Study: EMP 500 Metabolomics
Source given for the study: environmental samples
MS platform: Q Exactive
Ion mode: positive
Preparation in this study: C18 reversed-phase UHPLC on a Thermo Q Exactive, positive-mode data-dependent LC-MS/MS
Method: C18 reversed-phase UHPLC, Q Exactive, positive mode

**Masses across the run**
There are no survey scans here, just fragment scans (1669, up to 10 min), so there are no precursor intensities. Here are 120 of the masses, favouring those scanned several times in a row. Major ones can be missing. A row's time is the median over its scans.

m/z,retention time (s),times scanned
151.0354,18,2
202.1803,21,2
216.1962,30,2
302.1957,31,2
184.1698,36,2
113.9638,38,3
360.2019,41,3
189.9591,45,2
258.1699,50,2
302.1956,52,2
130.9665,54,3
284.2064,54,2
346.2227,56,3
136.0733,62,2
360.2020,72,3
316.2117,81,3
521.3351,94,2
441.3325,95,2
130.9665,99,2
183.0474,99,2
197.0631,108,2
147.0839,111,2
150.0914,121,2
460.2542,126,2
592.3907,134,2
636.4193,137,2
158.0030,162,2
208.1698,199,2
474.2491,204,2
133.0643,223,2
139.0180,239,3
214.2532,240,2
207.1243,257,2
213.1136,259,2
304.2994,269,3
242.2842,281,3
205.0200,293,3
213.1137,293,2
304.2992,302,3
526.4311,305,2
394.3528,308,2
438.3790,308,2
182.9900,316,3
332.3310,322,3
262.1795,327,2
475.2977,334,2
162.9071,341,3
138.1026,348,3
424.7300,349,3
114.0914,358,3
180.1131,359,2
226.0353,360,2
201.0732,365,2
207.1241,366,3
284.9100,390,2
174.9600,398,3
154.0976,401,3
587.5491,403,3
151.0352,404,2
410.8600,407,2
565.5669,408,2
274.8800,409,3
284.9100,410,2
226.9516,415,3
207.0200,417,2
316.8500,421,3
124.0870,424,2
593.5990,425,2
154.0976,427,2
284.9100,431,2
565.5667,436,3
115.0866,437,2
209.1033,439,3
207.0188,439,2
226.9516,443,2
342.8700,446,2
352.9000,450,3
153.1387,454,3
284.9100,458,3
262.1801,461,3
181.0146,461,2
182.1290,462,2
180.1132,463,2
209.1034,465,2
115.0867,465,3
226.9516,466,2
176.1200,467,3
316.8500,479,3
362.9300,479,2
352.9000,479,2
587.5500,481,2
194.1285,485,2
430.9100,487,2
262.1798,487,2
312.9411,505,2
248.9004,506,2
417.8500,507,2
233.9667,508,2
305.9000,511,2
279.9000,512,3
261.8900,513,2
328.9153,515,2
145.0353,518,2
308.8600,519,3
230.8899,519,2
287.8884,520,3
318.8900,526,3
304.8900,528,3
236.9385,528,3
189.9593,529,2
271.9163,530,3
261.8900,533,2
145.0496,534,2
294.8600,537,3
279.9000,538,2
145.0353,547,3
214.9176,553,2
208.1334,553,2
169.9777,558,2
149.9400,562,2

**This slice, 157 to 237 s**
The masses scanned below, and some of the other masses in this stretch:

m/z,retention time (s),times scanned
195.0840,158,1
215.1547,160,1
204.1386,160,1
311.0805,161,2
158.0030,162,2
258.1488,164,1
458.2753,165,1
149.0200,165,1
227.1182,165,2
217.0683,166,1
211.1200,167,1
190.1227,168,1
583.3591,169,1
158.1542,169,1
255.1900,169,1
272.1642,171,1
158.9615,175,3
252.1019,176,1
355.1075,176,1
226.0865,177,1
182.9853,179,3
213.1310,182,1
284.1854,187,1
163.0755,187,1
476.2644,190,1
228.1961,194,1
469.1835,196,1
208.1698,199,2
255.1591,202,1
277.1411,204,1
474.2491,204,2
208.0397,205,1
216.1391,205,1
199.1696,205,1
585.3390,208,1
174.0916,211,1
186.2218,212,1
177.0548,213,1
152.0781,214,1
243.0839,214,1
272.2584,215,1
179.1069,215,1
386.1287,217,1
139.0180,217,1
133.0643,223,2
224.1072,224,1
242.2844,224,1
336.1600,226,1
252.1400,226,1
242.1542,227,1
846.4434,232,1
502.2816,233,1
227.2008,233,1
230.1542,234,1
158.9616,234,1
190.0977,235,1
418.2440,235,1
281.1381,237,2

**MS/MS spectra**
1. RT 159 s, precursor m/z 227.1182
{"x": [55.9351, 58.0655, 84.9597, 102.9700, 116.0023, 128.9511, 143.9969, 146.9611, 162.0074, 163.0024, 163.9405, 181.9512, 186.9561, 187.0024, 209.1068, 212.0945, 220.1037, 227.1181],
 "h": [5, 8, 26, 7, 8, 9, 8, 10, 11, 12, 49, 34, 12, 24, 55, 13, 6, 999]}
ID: Mass differences fit H2O to 209.1068. Assigned product ions: 209.1068 C14H13N2+, 58.0655 C3H8N+. Ion formula probably C14H15N2O+.

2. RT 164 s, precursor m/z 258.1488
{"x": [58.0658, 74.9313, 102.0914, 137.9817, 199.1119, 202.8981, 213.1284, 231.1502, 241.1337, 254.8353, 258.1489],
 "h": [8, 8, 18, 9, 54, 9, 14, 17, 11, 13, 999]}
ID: Mass differences fit CH3NO to 213.1284. Assigned ions: 213.1284 C15H17O+, 199.1119 C14H15O+, 102.0914 C5H12NO+, 58.0658 C3H8N+. Ion formula probably C16H20NO2+. (p = 0.87)

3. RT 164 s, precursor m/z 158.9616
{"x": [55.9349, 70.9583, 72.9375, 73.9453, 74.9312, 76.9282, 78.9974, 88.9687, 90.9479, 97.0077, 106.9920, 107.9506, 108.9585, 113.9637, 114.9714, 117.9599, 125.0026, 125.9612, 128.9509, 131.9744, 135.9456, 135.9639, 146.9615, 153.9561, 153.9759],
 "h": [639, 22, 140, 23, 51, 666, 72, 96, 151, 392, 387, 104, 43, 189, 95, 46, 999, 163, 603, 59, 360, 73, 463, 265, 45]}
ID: Likely salt cluster ion. (p = 0.80)

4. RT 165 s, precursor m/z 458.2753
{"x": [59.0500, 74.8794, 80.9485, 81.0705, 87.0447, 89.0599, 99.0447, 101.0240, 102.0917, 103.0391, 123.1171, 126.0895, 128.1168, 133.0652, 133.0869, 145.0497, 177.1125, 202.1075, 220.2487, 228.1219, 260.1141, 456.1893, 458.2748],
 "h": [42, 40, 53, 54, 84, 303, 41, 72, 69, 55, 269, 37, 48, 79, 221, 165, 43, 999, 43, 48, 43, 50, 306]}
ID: Formula candidates: C23H40NO8+ 0.75. Under C23H40NO8+: assigned ions: 202.1075 C9H16NO4+, 145.0497 C6H9O4+, 133.0869 C6H13O3+, 123.1171 C9H15+, 89.0599 C4H9O2+, 87.0447 C4H7O2+.

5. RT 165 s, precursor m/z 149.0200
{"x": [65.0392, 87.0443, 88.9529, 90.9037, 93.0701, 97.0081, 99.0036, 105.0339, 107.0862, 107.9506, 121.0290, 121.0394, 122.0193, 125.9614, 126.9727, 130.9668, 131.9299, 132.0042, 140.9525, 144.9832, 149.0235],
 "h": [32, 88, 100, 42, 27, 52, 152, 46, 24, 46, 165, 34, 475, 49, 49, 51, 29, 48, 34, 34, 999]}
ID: Small ions: 65.0392 C5H5+.

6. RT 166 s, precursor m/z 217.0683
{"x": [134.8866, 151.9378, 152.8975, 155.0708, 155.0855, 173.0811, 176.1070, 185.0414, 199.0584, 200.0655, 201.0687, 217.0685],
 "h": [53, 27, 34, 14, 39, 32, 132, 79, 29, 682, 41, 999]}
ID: Mass differences fit CH4O to 185.0414. Ion formula probably C13H13OS+. This spectrum alone may not be enough to confirm it. (p = 0.78).
Structure candidates for C13H12OS [M+H]+, most likely first:
1-methylsulfinyl-4-phenylbenzene, CS(=O)c1ccc(-c2ccccc2)cc1: 6%
1-methylsulfinyl-2-phenylbenzene, CS(=O)c1ccccc1-c1ccccc1: 4%
something else: 90%

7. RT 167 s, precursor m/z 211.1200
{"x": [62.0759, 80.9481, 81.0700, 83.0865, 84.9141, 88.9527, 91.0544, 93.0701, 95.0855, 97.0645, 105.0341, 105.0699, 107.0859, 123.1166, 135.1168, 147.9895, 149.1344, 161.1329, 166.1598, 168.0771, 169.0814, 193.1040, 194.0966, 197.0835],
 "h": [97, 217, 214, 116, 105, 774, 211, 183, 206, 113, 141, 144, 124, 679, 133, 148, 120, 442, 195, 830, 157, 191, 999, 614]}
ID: Small ions: 105.0699 C8H9+, 95.0855 C7H11+, 93.0701 C7H9+, 91.0544 C7H7+, 81.0700 C6H9+.

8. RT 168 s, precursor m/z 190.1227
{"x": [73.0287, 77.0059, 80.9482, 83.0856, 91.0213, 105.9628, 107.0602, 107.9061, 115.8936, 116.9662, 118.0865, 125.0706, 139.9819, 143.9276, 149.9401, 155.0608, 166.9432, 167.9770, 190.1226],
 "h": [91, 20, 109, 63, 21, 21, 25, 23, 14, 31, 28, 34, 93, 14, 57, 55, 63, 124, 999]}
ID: Ion formula probably C12H16NO+.

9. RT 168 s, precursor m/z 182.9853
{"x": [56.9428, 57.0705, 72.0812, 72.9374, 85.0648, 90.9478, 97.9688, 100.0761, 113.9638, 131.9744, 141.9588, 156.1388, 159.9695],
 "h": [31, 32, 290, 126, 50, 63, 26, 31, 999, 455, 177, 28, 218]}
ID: Probably not a sample metabolite as such: iron adduct ion, FeC5H7N2O2+. (p = 0.82)

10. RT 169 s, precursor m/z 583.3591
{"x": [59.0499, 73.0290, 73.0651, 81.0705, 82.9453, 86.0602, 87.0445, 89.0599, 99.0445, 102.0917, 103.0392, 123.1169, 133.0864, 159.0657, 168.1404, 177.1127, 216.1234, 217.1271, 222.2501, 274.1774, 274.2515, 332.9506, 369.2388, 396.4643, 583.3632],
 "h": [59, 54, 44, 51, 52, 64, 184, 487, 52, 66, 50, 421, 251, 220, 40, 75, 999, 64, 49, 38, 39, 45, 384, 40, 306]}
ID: Ion formula probably C30H51N2O9+. This ion alone may not settle the call. (p = 0.53)

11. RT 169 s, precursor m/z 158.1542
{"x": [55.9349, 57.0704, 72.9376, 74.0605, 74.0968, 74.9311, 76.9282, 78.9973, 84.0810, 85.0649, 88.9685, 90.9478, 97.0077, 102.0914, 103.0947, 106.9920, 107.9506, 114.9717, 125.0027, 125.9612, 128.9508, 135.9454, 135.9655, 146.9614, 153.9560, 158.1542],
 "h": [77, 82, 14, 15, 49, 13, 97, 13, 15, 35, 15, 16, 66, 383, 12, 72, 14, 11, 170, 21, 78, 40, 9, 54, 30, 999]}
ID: Mass differences fit C4H8 to 102.0914. C9H20NO+; most likely C9H19NO as [M+H]+. No structure assigned.

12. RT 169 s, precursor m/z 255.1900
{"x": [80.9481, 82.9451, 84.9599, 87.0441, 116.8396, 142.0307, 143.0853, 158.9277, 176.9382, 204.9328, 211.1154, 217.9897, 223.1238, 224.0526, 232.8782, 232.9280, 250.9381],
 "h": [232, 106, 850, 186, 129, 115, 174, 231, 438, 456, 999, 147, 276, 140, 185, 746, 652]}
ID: Unassigned.

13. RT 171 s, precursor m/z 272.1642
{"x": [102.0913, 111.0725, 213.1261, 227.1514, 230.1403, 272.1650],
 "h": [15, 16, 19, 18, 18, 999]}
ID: Ion formula C17H22NO2+; adduct and structure open. This scan alone may not settle the call.

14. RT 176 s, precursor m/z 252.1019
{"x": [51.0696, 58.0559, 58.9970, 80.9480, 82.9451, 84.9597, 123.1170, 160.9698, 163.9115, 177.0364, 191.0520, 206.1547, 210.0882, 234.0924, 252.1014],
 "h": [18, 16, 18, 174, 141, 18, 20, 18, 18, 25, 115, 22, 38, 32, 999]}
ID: Mass differences fit H2O to 234.0924.

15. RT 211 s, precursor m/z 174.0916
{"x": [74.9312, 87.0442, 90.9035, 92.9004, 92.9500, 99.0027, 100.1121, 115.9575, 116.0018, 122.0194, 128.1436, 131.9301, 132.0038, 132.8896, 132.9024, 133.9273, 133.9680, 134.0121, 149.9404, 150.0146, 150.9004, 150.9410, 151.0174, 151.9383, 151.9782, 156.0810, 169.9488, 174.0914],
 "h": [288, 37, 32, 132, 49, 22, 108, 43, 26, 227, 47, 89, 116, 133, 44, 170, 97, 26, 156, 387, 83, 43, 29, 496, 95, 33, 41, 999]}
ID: Small ions: 156.0810 C11H10N+, 100.1121 C6H14N+.

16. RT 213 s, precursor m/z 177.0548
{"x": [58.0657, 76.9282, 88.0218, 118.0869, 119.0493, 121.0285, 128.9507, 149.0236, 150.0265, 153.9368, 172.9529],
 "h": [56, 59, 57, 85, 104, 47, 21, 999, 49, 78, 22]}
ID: Ion formula C10H9O3+; adduct and structure open. Possibly formed in the source. (p = 0.95)

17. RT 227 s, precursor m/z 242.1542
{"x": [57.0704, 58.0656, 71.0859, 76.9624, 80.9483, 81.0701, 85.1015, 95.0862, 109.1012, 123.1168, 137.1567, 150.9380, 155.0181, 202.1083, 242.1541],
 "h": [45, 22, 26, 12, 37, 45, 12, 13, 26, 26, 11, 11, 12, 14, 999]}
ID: Assigned product ions: 81.0701 C6H9+, 57.0704 C4H9+. Ion formula probably C16H20NO+. (p = 0.74)

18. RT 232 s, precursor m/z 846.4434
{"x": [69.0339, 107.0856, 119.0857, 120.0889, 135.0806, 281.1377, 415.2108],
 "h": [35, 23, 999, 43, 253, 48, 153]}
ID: Ion formula probably C48H64NO12+. This ion alone may not settle the call. (p = 0.71)

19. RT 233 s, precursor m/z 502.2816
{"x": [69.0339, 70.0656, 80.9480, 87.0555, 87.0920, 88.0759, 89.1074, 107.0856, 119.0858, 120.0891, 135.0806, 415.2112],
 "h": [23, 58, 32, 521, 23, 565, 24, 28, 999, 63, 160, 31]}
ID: Small ions: 135.0806 C9H11O+, 119.0858 C9H11+, 88.0759 C4H10NO+, 87.0555 C3H7N2O+, 70.0656 C4H8N+. Formula candidates: C29H36N5O3+ 0.11.

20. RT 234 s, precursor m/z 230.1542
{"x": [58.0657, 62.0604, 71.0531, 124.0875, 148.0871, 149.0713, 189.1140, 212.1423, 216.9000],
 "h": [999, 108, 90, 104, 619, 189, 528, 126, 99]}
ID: Small ions: 58.0657 C3H8N+.

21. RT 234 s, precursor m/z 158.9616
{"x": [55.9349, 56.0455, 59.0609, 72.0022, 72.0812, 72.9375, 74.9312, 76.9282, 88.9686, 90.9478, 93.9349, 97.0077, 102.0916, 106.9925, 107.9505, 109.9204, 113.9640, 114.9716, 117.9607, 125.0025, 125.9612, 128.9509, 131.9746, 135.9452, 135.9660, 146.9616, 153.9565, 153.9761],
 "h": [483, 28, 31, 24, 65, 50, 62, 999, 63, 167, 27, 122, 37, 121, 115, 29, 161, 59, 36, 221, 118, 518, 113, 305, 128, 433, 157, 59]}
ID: Likely salt cluster ion. (p = 0.80)

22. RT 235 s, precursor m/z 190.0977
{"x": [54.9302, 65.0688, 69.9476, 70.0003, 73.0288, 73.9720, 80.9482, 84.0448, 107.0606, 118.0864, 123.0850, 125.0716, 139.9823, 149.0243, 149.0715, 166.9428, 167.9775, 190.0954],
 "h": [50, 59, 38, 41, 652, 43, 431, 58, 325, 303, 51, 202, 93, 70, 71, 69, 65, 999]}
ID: Small ions: 107.0606 C6H7N2+, 84.0448 C4H6NO+.

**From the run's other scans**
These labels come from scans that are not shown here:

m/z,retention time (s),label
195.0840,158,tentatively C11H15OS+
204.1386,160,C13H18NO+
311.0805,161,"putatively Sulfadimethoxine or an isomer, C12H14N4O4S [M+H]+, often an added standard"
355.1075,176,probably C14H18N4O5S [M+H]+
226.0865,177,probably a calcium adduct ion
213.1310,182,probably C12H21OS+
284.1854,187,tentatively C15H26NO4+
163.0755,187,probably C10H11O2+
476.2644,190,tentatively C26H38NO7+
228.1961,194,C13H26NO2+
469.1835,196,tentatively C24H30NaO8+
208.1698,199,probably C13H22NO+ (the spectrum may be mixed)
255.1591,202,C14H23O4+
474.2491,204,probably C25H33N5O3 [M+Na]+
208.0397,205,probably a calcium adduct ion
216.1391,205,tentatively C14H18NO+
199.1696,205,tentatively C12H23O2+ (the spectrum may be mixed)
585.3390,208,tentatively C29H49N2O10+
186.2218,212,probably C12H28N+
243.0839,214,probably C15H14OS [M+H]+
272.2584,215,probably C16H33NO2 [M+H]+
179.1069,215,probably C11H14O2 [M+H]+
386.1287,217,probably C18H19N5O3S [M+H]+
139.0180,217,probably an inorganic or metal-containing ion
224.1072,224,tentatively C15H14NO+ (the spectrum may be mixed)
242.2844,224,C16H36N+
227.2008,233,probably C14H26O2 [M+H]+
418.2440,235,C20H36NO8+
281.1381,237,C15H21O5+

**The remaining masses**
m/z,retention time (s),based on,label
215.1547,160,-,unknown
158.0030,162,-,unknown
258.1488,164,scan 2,tentatively C16H20NO2+
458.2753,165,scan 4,unknown
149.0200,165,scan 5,unknown
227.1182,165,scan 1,tentatively C14H15N2O+
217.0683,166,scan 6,tentatively C13H13OS+
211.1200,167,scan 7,unknown
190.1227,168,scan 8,tentatively C12H16NO+
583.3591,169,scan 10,tentatively C30H51N2O9+
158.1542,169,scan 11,probably C9H19NO [M+H]+
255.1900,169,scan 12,unknown
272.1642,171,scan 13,probably C17H22NO2+
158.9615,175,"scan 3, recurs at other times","probably a salt cluster ion (perhaps background, or a peak's tail)"
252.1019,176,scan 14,unknown
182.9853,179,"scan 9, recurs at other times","probably an iron adduct ion (perhaps background, or a peak's tail)"
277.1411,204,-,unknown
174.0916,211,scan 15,unknown
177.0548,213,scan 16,probably C10H9O3+
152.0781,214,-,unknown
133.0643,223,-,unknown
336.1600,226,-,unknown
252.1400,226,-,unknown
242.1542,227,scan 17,tentatively C16H20NO+
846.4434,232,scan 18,tentatively C48H64NO12+
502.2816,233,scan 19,unknown
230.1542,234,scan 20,unknown
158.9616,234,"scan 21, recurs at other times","probably a salt cluster ion (perhaps background, or a peak's tail)"
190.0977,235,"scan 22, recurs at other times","unknown (perhaps background, or a peak's tail)"